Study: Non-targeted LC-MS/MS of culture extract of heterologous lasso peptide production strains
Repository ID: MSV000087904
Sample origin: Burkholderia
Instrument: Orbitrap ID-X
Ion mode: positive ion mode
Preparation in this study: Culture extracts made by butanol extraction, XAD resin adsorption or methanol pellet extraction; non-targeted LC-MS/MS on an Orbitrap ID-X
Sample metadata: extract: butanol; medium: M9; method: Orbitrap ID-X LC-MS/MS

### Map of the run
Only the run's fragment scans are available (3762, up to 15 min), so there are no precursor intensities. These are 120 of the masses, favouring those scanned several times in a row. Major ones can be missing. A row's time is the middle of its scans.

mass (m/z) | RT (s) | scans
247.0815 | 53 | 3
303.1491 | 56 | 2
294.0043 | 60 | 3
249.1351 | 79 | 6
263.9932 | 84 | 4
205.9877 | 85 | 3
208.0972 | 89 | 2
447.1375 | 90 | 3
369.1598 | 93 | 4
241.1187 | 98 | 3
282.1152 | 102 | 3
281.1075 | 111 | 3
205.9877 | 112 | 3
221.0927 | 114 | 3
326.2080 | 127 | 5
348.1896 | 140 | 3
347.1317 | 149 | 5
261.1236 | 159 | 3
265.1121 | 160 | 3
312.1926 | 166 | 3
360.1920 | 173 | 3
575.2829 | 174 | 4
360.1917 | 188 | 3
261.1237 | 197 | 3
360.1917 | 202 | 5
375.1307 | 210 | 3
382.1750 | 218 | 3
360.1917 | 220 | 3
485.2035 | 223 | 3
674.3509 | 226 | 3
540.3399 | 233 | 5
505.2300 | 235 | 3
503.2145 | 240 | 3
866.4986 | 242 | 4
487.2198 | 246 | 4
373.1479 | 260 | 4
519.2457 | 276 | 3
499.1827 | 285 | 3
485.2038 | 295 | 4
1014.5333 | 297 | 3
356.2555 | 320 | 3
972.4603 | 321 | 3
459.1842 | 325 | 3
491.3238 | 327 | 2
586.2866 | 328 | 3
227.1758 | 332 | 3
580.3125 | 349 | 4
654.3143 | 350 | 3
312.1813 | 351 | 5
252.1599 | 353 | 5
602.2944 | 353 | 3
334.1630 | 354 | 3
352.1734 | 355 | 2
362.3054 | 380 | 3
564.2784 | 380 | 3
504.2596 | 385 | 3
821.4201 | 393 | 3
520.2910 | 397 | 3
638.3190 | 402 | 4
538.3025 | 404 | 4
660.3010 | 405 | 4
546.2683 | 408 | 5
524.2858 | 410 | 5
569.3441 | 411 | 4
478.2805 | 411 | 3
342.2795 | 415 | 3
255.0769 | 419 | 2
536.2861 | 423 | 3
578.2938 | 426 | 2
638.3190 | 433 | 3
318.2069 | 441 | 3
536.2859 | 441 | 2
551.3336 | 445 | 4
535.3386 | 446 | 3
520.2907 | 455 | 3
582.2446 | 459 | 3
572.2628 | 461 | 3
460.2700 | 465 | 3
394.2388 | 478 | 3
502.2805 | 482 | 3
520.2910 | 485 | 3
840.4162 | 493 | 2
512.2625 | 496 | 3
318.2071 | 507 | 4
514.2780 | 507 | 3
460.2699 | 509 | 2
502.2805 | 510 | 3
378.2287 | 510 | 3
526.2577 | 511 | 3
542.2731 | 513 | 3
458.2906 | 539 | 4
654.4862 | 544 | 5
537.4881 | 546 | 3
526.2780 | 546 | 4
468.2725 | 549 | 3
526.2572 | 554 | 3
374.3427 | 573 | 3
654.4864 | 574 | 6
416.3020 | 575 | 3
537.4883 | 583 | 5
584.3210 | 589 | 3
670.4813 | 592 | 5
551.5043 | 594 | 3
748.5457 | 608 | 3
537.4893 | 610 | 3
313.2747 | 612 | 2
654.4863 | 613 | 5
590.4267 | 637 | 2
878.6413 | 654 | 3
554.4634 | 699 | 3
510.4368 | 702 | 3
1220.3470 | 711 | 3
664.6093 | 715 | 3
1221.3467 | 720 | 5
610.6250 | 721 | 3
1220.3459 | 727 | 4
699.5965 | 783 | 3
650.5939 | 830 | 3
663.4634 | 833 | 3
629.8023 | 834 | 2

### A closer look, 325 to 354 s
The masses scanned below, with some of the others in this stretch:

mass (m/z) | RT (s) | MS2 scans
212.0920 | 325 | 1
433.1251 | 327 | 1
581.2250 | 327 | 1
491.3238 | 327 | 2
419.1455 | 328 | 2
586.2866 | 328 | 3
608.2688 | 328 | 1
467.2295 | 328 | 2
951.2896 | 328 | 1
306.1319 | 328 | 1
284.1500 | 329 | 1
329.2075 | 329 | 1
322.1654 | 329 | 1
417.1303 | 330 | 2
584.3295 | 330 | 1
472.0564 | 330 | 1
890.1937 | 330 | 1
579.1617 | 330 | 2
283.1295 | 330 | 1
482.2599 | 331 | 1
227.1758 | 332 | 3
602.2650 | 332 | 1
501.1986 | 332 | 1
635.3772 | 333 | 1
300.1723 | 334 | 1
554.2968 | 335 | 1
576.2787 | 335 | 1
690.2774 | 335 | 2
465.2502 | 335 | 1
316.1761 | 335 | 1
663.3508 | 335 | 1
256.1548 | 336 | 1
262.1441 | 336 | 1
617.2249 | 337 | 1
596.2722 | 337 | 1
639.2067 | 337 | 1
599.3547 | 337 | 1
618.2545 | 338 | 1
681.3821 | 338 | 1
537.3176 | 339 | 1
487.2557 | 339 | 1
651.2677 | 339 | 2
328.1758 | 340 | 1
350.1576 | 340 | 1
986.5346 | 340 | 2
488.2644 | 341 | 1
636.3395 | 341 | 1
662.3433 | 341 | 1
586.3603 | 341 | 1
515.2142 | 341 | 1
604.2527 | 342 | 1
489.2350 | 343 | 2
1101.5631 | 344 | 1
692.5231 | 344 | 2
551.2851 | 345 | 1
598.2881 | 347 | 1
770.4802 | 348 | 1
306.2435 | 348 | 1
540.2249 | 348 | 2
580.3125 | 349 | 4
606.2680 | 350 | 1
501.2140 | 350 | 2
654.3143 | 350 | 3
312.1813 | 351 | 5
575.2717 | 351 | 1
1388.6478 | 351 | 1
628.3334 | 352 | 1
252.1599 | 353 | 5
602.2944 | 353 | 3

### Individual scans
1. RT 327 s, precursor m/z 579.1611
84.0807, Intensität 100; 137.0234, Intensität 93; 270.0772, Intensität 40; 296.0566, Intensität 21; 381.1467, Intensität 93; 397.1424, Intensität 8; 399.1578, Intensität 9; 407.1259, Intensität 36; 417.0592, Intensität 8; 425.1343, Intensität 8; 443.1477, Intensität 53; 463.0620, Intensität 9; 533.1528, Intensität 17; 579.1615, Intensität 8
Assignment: By mass alone: 84.0807 C5H10N+. Commonly read as 84.0807 (lysine or pipecolate immonium), though other structures fit.

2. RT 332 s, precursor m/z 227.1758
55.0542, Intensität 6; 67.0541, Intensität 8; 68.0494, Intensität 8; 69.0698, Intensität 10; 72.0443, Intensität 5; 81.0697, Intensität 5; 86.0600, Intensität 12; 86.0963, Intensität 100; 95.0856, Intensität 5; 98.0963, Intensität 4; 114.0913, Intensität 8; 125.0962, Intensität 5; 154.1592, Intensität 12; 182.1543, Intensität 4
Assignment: Ion formula C12H23N2O2+; adduct and structure open. (p = 1.00). Likely class: Carboxylic acids and derivatives.
Peaks:
  55.0542 C4H7+
  67.0541 C5H7+
  68.0494 C4H6N+
  69.0698 C5H9+
  72.0443 C3H6NO+
  81.0697 C6H9+
  86.0600 C4H8NO+
  86.0963 C5H12N+
  95.0856 C7H11+
  98.0963 C6H12N+
  114.0913 C6H12NO+
  125.0962 C8H13O+
  154.1592 C10H20N+ loss of C2H3NO2

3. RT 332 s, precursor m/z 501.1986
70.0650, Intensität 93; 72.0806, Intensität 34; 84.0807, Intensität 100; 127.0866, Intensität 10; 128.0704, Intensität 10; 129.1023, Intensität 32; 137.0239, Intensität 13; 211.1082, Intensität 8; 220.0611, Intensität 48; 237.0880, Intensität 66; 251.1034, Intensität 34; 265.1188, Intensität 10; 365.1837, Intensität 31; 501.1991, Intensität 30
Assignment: By mass alone: 129.1023 C6H13N2O+, 128.0704 C6H10NO2+, 127.0866 C6H11N2O+, 84.0807 C5H10N+, 72.0806 C4H10N+, 70.0650 C4H8N+. Commonly read as 84.0807 (lysine or pipecolate immonium), 70.0650 (proline immonium), though other structures fit.

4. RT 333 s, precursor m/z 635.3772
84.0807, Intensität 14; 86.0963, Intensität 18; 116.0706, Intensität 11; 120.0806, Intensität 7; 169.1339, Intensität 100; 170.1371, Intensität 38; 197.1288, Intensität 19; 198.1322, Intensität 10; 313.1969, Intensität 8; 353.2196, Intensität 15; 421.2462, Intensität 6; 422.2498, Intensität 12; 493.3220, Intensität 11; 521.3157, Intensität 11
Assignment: Ion C31H51N6O8+, likely [M+H]+ of C31H50N6O8; structure open. A better scan would help confirm this. (p = 0.83).
Peaks:
  84.0807 C5H10N+
  86.0963 C5H12N+
  116.0706 C5H10NO2+
  120.0806 C8H10N+
  169.1339 C9H17N2O+
  197.1288 C10H17N2O2+
  313.1969 C12H29N2O7+
  422.2498 C18H36N3O8+
  493.3220 C22H45N4O8+

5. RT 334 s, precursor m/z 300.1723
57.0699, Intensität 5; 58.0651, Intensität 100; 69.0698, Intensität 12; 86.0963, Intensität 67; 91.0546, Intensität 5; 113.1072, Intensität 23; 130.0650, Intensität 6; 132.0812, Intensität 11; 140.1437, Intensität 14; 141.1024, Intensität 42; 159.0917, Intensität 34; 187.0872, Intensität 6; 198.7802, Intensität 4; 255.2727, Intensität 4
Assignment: By mass alone: 159.0917 C10H11N2+, 141.1024 C7H13N2O+, 140.1437 C9H18N+, 132.0812 C9H10N+, 130.0650 C9H8N+, 113.1072 C6H13N2+, 86.0963 C5H12N+, 69.0698 C5H9+, 58.0651 C3H8N+. Commonly read as 159.0917 (tryptophan immonium), 86.0963 (leucine or isoleucine immonium), though other structures fit. Formula candidates: C17H22N3O2+ 0.25.

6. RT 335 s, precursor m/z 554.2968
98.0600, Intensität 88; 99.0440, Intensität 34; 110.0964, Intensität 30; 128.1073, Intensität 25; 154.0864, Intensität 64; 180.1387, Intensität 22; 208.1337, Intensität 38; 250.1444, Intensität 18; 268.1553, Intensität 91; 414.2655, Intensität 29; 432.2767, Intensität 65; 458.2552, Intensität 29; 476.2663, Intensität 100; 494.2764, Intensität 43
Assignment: Ion C28H44NO10+, likely [M+H]+ of C28H43NO10; structure open. (p = 0.87).
Peaks:
  98.0600 C5H8NO+
  99.0440 C5H7O2+
  110.0964 C7H12N+
  128.1073 C7H14NO+
  154.0864 C8H12NO2+
  180.1387 C11H18NO+
  208.1337 C12H18NO2+
  250.1444 C14H20NO3+
  268.1553 C14H22NO4+
  414.2655 C25H36NO4+
  458.2552 C26H36NO6+
  494.2764 C26H40NO8+ loss of C2H4O2

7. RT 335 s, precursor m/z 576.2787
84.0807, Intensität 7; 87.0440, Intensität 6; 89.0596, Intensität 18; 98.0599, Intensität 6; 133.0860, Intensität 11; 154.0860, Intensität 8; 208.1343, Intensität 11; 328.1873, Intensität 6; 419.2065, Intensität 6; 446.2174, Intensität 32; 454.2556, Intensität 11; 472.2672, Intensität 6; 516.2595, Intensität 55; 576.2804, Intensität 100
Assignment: Comes out with scan 6, and together they fit one molecule, C28H43NO10, as [M+H]+ there and [M+Na]+ here. The ion is then C28H43NNaO10+.
Peaks:
  84.0807 C5H10N+
  87.0440 C4H7O2+
  89.0596 C4H9O2+
  98.0599 C5H8NO+
  133.0860 C6H13O3+
  154.0860 C8H12NO2+
  328.1873 C18H27NNaO3+
  419.2065 C23H31O7+
  446.2174 C24H32NO7+
  454.2556 C25H37NNaO5+
  472.2672 C25H39NNaO6+
  516.2595 C28H38NO8+
  576.2804 C28H43NNaO10+ precursor

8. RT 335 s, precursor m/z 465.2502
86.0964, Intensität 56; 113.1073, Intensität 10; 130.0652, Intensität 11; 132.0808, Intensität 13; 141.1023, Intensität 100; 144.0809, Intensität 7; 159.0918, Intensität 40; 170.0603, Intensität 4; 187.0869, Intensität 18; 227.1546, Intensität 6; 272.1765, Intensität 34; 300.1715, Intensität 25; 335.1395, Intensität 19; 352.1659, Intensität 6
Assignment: Tentatively CCC(C)C(N)C(=O)NC(Cc1c[nH]c2ccccc12)C(=O)NC(Cc1ccccc1)C(=O)O or a related isomer (C26H32N4O4, [M+H]+). (p = 0.53). Likely class: Polypeptides.
Peaks:
  86.0964 C5H12N+
  113.1073 C6H13N2+
  130.0652 C9H8N+
  132.0808 C9H10N+
  141.1023 C7H13N2O+
  144.0809 C10H10N+
  159.0918 C10H11N2+
  170.0603 C11H8NO+
  187.0869 C11H11N2O+
  227.1546 C15H19N2+
  272.1765 C16H22N3O+
  300.1715 C17H22N3O2+
  335.1395 C20H19N2O3+
  352.1659 C20H22N3O3+

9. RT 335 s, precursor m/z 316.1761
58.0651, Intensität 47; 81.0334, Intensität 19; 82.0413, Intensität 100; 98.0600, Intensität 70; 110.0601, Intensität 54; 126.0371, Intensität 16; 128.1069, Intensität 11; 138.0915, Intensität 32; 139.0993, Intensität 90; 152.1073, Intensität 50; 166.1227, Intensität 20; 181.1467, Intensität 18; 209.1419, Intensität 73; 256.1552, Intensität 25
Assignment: Ion formula probably C15H26NO6+. (p = 0.86).
Peaks:
  58.0651 C3H8N+
  81.0334 C5H5O+
  98.0600 C5H8NO+
  110.0601 C6H8NO+
  128.1069 C7H14NO+
  138.0915 C8H12NO+
  152.1073 C9H14NO+
  166.1227 C10H16NO+
  209.1419 C12H19NO2+•
  256.1552 C13H22NO4+ loss of C2H4O2

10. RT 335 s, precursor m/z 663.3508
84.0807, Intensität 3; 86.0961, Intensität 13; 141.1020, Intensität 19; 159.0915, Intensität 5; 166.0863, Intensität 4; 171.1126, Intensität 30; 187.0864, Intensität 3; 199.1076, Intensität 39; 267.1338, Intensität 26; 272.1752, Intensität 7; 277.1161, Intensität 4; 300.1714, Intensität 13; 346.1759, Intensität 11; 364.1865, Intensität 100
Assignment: Ion formula probably C35H47N6O7+. (p = 0.51).
Peaks:
  86.0961 C5H12N+
  141.1020 C7H13N2O+
  159.0915 C10H11N2+
  171.1126 C8H15N2O2+
  199.1076 C9H15N2O3+
  267.1338 C13H19N2O4+
  272.1752 C16H22N3O+
  300.1714 C17H22N3O2+
  346.1759 C18H24N3O4+
  364.1865 C18H26N3O5+

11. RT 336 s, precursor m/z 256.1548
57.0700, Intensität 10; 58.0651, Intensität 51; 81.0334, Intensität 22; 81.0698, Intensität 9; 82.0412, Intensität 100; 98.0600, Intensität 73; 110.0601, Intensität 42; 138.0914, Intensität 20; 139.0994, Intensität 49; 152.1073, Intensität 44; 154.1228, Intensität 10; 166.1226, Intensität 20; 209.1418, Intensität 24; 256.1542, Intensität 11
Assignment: Ion formula probably C13H22NO4+. (p = 0.79).
Peaks:
  57.0700 C4H9+
  58.0651 C3H8N+
  81.0334 C5H5O+
  81.0698 C6H9+
  98.0600 C5H8NO+
  110.0601 C6H8NO+
  138.0914 C8H12NO+
  152.1073 C9H14NO+
  154.1228 C9H16NO+
  166.1226 C10H16NO+ loss of C3H6O3
  209.1418 C12H19NO2+•
  256.1542 C13H22NO4+ precursor

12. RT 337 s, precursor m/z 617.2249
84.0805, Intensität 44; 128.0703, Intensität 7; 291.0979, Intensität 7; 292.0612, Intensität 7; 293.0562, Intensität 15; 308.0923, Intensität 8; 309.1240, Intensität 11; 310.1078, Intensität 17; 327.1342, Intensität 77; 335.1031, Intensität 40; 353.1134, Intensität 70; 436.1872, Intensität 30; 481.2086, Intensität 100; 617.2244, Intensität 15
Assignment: By mass alone: 128.0703 C6H10NO2+, 84.0805 C5H10N+. Commonly read as 84.0805 (lysine or pipecolate immonium), though other structures fit. Formula candidates: C32H33N4O9+ 0.13.

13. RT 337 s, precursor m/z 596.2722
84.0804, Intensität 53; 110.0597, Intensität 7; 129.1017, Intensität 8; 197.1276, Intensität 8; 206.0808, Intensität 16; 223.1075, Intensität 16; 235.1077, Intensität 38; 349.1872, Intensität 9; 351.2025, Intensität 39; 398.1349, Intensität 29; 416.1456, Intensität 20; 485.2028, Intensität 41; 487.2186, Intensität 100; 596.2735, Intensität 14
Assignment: By mass alone: 110.0597 C6H8NO+, 84.0804 C5H10N+. Commonly read as 84.0804 (lysine or pipecolate immonium), though other structures fit.

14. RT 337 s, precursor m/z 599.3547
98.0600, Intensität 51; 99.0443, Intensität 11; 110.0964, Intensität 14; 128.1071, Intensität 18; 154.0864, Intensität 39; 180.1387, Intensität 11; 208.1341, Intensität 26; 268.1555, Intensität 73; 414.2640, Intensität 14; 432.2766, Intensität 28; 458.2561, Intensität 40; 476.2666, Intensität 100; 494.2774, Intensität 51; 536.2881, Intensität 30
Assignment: By mass alone: 154.0864 C8H12NO2+, 128.1071 C7H14NO+, 110.0964 C7H12N+, 99.0443 C5H7O2+, 98.0600 C5H8NO+.

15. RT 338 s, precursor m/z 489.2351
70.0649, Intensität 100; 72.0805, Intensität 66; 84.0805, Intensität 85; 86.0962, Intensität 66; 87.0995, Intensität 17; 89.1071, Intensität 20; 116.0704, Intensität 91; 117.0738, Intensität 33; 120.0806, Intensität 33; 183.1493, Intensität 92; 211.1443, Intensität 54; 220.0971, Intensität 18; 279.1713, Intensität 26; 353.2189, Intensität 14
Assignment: [M+H]+ of C24H32N4O7; best candidate, uncertain: Cepaciachelin, NCCCCNC(=O)C(CCCCNC(=O)c1cccc(O)c1O)NC(=O)c1cccc(O)c1O. (p = 0.68). Likely class: Benzene and substituted derivatives. A better scan would help confirm this.
Peaks:
  70.0649 C4H8N+
  72.0805 C4H10N+
  84.0805 C5H10N+
  86.0962 C5H12N+
  89.1071 C4H13N2+
  116.0704 C5H10NO2+
  120.0806 C8H10N+
  183.1493 C10H19N2O+
  211.1443 C11H19N2O2+
  220.0971 C12H14NO3+
  279.1713 C15H23N2O3+
  353.2189 C17H29N4O4+
Candidates for C24H32N4O7 [M+H]+, with the chance of each:
  Cepaciachelin, NCCCCNC(=O)C(CCCCNC(=O)c1cccc(O)c1O)NC(=O)c1cccc(O)c1O 0.68
  something else 0.32

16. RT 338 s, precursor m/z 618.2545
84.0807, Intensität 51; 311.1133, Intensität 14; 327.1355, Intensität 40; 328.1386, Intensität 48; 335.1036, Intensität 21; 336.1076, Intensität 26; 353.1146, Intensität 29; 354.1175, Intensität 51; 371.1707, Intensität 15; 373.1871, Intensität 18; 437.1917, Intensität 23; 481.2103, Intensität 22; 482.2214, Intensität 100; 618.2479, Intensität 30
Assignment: By mass alone: 84.0807 C5H10N+. Commonly read as 84.0807 (lysine or pipecolate immonium), though other structures fit.

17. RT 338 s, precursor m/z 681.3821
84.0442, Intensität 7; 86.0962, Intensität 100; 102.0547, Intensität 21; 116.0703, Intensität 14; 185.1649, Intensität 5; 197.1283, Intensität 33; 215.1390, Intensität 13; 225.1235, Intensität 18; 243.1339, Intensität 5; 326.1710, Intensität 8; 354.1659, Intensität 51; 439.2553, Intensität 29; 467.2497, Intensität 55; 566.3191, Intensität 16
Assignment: Ion C32H53N6O10+, likely [M+H]+ of C32H52N6O10; structure open. (p = 0.81).
Peaks:
  84.0442 C4H6NO+
  86.0962 C5H12N+
  102.0547 C4H8NO2+
  116.0703 C5H10NO2+
  185.1649 C10H21N2O+
  197.1283 C10H17N2O2+
  215.1390 C10H19N2O3+
  225.1235 C11H17N2O3+
  243.1339 C11H19N2O4+
  326.1710 C15H24N3O5+
  354.1659 C16H24N3O6+
  467.2497 C22H35N4O7+
  566.3191 C27H44N5O8+

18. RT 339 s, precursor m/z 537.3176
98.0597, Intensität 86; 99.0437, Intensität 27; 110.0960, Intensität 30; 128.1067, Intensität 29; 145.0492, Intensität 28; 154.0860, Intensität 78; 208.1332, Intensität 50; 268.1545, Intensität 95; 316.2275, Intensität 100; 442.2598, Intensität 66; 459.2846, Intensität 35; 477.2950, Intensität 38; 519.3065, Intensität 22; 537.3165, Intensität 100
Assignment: Ion C28H45N2O8+, likely [M+H]+ of C28H44N2O8; structure open. (p = 0.86).
Peaks:
  98.0597 C5H8NO+
  99.0437 C5H7O2+
  110.0960 C7H12N+
  128.1067 C7H14NO+
  145.0492 C6H9O4+
  154.0860 C8H12NO2+
  208.1332 C12H18NO2+
  268.1545 C14H22NO4+
  316.2275 C20H30NO2+
  442.2598 C26H36NO5+
  459.2846 C26H39N2O5+ loss of C2H6O3
  477.2950 C26H41N2O6+ loss of C2H4O2
  519.3065 C28H43N2O7+ loss of H2O
  537.3165 C28H45N2O8+ precursor

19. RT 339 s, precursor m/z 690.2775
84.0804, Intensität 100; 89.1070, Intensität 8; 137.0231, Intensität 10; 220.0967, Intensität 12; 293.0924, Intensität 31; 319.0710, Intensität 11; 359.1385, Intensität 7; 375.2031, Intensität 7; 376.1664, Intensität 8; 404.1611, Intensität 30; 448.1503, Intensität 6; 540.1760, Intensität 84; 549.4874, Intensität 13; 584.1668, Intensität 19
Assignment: By mass alone: 89.1070 C4H13N2+, 84.0804 C5H10N+. Commonly read as 84.0804 (lysine or pipecolate immonium), though other structures fit.

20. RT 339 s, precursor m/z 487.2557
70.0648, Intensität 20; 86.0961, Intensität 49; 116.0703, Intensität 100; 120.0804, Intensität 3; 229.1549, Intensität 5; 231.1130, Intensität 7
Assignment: Ion formula probably C25H35N4O6+. (p = 0.66).
Peaks:
  70.0648 C4H8N+
  86.0961 C5H12N+
  116.0703 C5H10NO2+
  229.1549 C11H21N2O3+
  231.1130 C13H15N2O2+
Candidates for C25H34N4O6 [M+H]+, with the chance of each:
  CC(C)CC(NC(=O)C(Cc1ccccc1)NC(=O)C1CCC(=O)N1)C(=O)N1CCCC1C(=O)O (in silico) 0.14
  something else 0.86

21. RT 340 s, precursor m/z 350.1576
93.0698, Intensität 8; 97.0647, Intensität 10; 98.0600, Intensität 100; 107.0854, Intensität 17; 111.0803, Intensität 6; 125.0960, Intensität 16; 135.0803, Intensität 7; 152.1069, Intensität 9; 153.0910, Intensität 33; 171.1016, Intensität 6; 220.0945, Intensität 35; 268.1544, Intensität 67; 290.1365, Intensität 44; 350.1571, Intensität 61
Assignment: Ion formula probably C16H25NNaO6+. (p = 0.54).
Peaks:
  93.0698 C7H9+
  97.0647 C6H9O+
  98.0600 C5H8NO+
  107.0854 C8H11+
  111.0803 C7H11O+
  125.0960 C8H13O+
  135.0803 C9H11O+
  152.1069 C9H14NO+
  153.0910 C9H13O2+
  171.1016 C9H15O3+
  220.0945 C10H15NNaO3+
  268.1544 C14H22NO4+ loss of C2H3NaO2
  290.1365 C14H21NNaO4+ loss of C2H4O2
  350.1571 C16H25NNaO6+ precursor
Candidates for C16H25NO6 [M+Na]+, with the chance of each:
  CC(=O)OC(C)C=CC(=O)NC1CC(C)C(CC(=O)O)OC1C (in silico) 0.08
  CC(=O)OCC=C(C)C(=O)NC1OC(CC(=O)O)C(C)CC1C (in silico) 0.03
  something else 0.89

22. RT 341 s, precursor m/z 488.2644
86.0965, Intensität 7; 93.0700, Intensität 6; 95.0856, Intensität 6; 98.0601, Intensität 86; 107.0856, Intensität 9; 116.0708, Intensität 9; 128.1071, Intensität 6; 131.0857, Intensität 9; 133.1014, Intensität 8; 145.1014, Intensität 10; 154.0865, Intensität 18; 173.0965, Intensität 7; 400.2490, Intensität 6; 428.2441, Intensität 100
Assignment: Ion C27H38NO7+, likely [M+H]+ of C27H37NO7; structure open. (p = 0.74).
Peaks:
  86.0965 C5H12N+
  93.0700 C7H9+
  95.0856 C7H11+
  98.0601 C5H8NO+
  107.0856 C8H11+
  116.0708 C5H10NO2+
  128.1071 C7H14NO+
  131.0857 C10H11+
  133.1014 C10H13+
  145.1014 C11H13+
  154.0865 C8H12NO2+
  173.0965 C12H13O+
  400.2490 C24H34NO4+ loss of C3H4O3
  428.2441 C25H34NO5+ loss of C2H4O2

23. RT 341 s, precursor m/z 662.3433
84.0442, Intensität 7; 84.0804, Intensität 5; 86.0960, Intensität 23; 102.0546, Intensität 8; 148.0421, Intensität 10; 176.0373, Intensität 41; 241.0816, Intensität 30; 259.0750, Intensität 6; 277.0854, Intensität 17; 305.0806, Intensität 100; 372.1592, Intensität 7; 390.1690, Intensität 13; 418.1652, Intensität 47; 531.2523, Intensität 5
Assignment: By mass alone: 102.0546 C4H8NO2+, 86.0960 C5H12N+, 84.0804 C5H10N+, 84.0442 C4H6NO+. Commonly read as 86.0960 (leucine or isoleucine immonium), though other structures fit.

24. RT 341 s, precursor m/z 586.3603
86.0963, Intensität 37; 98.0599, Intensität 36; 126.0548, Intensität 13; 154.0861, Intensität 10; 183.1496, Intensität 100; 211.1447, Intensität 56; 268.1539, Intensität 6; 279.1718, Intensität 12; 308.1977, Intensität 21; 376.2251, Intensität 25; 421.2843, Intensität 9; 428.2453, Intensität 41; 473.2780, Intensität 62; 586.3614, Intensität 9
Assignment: Ion C31H48N5O6+, likely [M+H]+ of C31H47N5O6; structure open. (p = 0.95). Likely class: Polypeptides.
Peaks:
  86.0963 C5H12N+
  98.0599 C5H8NO+
  126.0548 C6H8NO2+
  154.0861 C8H12NO2+
  183.1496 C10H19N2O+
  211.1447 C11H19N2O2+
  268.1539 C14H22NO4+
  308.1977 C16H26N3O3+
  421.2843 C27H37N2O2+
  428.2453 C28H32N2O2+•
  586.3614 C31H48N5O6+ precursor
Candidates for C31H47N5O6 [M+H]+, with the chance of each:
  CCC(C)C(N)C(=O)N1CCCC1C(=O)N1CCCC1C(=O)NC(CC(C)C)C(=O)NC(Cc1ccccc1)C(=O)O (in silico) 0.08
  CC(C)CC(N)C(=O)N1CCCC1C(=O)N1CCCC1C(=O)NC(CC(C)C)C(=O)NC(Cc1ccccc1)C(=O)O (in silico) 0.05
  something else 0.87

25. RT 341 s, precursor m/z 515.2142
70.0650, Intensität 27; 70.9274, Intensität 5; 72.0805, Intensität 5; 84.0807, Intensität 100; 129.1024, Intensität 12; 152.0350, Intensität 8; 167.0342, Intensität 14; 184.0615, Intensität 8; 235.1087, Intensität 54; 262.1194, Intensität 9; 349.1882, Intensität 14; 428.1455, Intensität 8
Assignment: By mass alone: 129.1024 C6H13N2O+, 84.0807 C5H10N+, 72.0805 C4H10N+, 70.0650 C4H8N+. Commonly read as 84.0807 (lysine or pipecolate immonium), 70.0650 (proline immonium), though other structures fit.

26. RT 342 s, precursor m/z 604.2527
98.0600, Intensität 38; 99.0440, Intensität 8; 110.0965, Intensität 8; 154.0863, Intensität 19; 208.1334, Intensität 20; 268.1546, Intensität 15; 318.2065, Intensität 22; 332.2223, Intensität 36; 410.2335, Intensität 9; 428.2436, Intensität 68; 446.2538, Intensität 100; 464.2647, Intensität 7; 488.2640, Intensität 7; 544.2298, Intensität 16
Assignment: Ion formula probably C27H43NO12P+. (p = 0.51).
Peaks:
  98.0600 C5H8NO+
  99.0440 C5H7O2+
  110.0965 C7H12N+
  154.0863 C8H12NO2+
  208.1334 C12H18NO2+
  268.1546 C14H22NO4+
  318.2065 C19H28NO3+
  332.2223 C20H30NO3+
  410.2335 C25H32NO4+
  428.2436 C25H34NO5+
  446.2538 C25H36NO6+
  464.2647 C25H38NO7+
  544.2298 C25H39NO10P+ loss of C2H4O2

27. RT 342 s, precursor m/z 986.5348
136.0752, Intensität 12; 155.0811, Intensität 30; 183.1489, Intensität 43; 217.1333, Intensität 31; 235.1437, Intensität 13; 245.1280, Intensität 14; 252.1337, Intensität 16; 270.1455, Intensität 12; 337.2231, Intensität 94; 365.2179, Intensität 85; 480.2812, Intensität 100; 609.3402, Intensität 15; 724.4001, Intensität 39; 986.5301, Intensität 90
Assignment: Tentatively CCC(C)C(NC(=O)C1CCCN1C(=O)CNC(=O)C1CCCN1C(=O)C(Cc1ccccc1)NC(=O)C1CCCN1C(=O)C(Cc1ccc(O)cc1)NC(=O)C(N)C(C)C)C(=O)N1CCCC1C(=O)O or a related isomer (C51H71N9O11, [M+H]+). (p = 0.51). Likely class: Carboxylic acids and derivatives.
Peaks:
  136.0752 C8H10NO+
  155.0811 C7H11N2O2+
  183.1489 C10H19N2O+
  217.1333 C13H17N2O+
  235.1437 C13H19N2O2+
  245.1280 C14H17N2O2+
  252.1337 C12H18N3O3+
  986.5301 C51H72N9O11+ precursor

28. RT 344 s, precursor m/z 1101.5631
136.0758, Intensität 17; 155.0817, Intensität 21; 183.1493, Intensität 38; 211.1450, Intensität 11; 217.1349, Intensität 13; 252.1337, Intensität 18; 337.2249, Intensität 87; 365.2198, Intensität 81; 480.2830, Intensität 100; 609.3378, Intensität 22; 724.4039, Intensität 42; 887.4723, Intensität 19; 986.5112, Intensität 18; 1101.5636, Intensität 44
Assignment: Ion C50H77N12O16+, likely [2M+H]+ of C25H38N6O8; structure open. This ion alone may not settle the call. (p = 0.72).
Peaks:
  136.0758 C8H10NO+
  155.0817 C7H11N2O2+
  183.1493 C10H19N2O+
  211.1450 C11H19N2O2+
  252.1337 C12H18N3O3+
  1101.5636 C50H77N12O16+ precursor

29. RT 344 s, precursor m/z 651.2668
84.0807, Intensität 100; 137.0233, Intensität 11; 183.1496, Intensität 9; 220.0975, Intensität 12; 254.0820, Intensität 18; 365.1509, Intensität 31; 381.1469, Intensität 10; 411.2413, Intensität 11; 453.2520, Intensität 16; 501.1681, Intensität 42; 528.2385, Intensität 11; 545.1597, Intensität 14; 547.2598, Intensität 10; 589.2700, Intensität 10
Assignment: By mass alone: 84.0807 C5H10N+. Commonly read as 84.0807 (lysine or pipecolate immonium), though other structures fit.

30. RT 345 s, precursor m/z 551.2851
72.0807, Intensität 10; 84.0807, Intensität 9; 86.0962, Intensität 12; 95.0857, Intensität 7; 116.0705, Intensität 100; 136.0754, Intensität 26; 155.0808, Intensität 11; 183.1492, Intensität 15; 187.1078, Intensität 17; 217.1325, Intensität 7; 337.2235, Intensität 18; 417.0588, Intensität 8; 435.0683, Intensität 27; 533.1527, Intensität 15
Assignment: Ion C25H39N6O8+, likely [M+H]+ of C25H38N6O8; structure open. A better scan would help confirm this. (p = 0.75).
Peaks:
  72.0807 C4H10N+
  84.0807 C5H10N+
  86.0962 C5H12N+
  95.0857 C7H11+
  116.0705 C5H10NO2+
  136.0754 C8H10NO+
  155.0808 C7H11N2O2+
  183.1492 C10H19N2O+
  187.1078 C8H15N2O3+
  337.2235 C17H29N4O3+

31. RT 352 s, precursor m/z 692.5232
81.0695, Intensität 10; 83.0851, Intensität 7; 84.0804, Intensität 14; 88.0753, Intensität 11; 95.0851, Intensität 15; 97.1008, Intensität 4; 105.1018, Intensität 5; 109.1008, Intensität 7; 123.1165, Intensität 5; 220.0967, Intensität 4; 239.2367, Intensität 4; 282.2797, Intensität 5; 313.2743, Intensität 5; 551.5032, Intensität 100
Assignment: Fragments are those of a phosphatidylethanolamine. Mass fits PE 32:0, C37H74NO8P, as [M+H]+. Sum composition; the individual chains are not resolved.
Peaks:
  81.0695 C6H9+
  83.0851 C6H11+
  84.0804 C5H10N+
  88.0753 C4H10NO+
  95.0851 C7H11+
  97.1008 C7H13+
  109.1008 C8H13+
  123.1165 C9H15+
  239.2367 C16H31O+
  282.2797 C18H36NO+
  313.2743 C19H37O3+
  551.5032 C35H67O4+

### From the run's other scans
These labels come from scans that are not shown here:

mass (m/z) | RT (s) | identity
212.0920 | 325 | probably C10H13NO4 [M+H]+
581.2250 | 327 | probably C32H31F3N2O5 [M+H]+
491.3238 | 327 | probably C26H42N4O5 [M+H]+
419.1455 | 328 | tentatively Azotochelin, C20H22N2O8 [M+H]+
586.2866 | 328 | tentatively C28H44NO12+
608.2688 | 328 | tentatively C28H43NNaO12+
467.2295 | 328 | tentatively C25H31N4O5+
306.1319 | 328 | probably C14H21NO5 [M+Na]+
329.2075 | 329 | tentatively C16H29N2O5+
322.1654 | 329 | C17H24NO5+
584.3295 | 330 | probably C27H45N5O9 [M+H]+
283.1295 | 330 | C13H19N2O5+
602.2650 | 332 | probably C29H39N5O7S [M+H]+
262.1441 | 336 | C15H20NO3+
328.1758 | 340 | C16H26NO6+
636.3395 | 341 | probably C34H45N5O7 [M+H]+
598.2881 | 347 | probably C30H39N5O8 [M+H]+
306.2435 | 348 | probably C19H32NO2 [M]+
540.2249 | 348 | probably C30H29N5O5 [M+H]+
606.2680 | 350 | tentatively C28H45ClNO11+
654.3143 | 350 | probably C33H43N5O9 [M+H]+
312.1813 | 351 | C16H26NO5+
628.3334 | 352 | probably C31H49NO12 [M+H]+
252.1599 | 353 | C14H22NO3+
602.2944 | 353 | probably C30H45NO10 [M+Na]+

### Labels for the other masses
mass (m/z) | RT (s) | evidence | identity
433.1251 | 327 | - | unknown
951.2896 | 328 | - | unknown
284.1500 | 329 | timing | probably [M+H]+ of the molecule that gives 306.1319 (C14H21NO5)
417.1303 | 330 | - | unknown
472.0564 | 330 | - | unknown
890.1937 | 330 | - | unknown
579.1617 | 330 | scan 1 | unknown
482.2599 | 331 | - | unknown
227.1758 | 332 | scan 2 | C12H23N2O2+
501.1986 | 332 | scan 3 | unknown
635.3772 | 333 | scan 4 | probably C31H50N6O8 [M+H]+
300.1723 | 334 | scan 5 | unknown
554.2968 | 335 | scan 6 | probably C28H43NO10 [M+H]+
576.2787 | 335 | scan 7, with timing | probably [M+Na]+ of the molecule that gives 554.2968 (C28H43NO10)
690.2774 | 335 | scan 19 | unknown
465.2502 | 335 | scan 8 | tentatively CCC(C)C(N)C(=O)NC(Cc1c[nH]c2ccccc12)C(=O)NC(Cc1ccccc1)C(=O)O or an isomer, C26H32N4O4 [M+H]+
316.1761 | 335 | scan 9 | tentatively C15H26NO6+
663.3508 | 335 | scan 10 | tentatively C35H47N6O7+
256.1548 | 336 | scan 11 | tentatively C13H22NO4+
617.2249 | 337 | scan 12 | unknown
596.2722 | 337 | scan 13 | unknown
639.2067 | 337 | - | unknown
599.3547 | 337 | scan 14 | unknown
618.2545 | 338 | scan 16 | unknown
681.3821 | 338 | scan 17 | probably C32H52N6O10 [M+H]+
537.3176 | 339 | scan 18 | probably C28H44N2O8 [M+H]+
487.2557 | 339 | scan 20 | tentatively C25H35N4O6+
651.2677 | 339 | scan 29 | unknown
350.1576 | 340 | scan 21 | tentatively C16H25NNaO6+
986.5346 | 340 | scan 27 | tentatively CCC(C)C(NC(=O)C1CCCN1C(=O)CNC(=O)C1CCCN1C(=O)C(Cc1ccccc1)NC(=O)C1CCCN1C(=O)C(Cc1ccc(O)cc1)NC(=O)C(N)C(C)C)C(=O)N1CCCC1C(=O)O or an isomer, C51H71N9O11 [M+H]+
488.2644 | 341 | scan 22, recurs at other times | probably C27H37NO7 [M+H]+ (perhaps background, or a peak's tail)
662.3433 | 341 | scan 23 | unknown
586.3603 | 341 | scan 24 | probably C31H47N5O6 [M+H]+
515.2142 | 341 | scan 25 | unknown
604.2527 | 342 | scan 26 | tentatively C27H43NO12P+
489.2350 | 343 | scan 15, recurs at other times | tentatively Cepaciachelin, C24H32N4O7 [M+H]+ (perhaps background, or a peak's tail)
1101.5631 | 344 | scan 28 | probably C25H38N6O8 [2M+H]+
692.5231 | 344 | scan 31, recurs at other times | PE 32:0, C37H74NO8P [M+H]+ (perhaps background, or a peak's tail)
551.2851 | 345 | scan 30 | probably C25H38N6O8 [M+H]+
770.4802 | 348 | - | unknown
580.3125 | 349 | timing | probably [M+H]+ of the molecule that gives 602.2944 (C30H45NO10)
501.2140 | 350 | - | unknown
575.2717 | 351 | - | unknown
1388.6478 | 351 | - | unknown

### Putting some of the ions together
- At 328 s, 2 masses probably come from one molecule, C14H21NO5: 306.1319 [M+Na]+ and 284.1500 [M+H]+.
- At 335 s, 2 masses probably come from one molecule, C28H43NO10: 554.2968 [M+H]+ and 576.2787 [M+Na]+.
- At 353 s, 2 masses probably come from one molecule, C30H45NO10: 602.2944 [M+Na]+ and 580.3125 [M+H]+.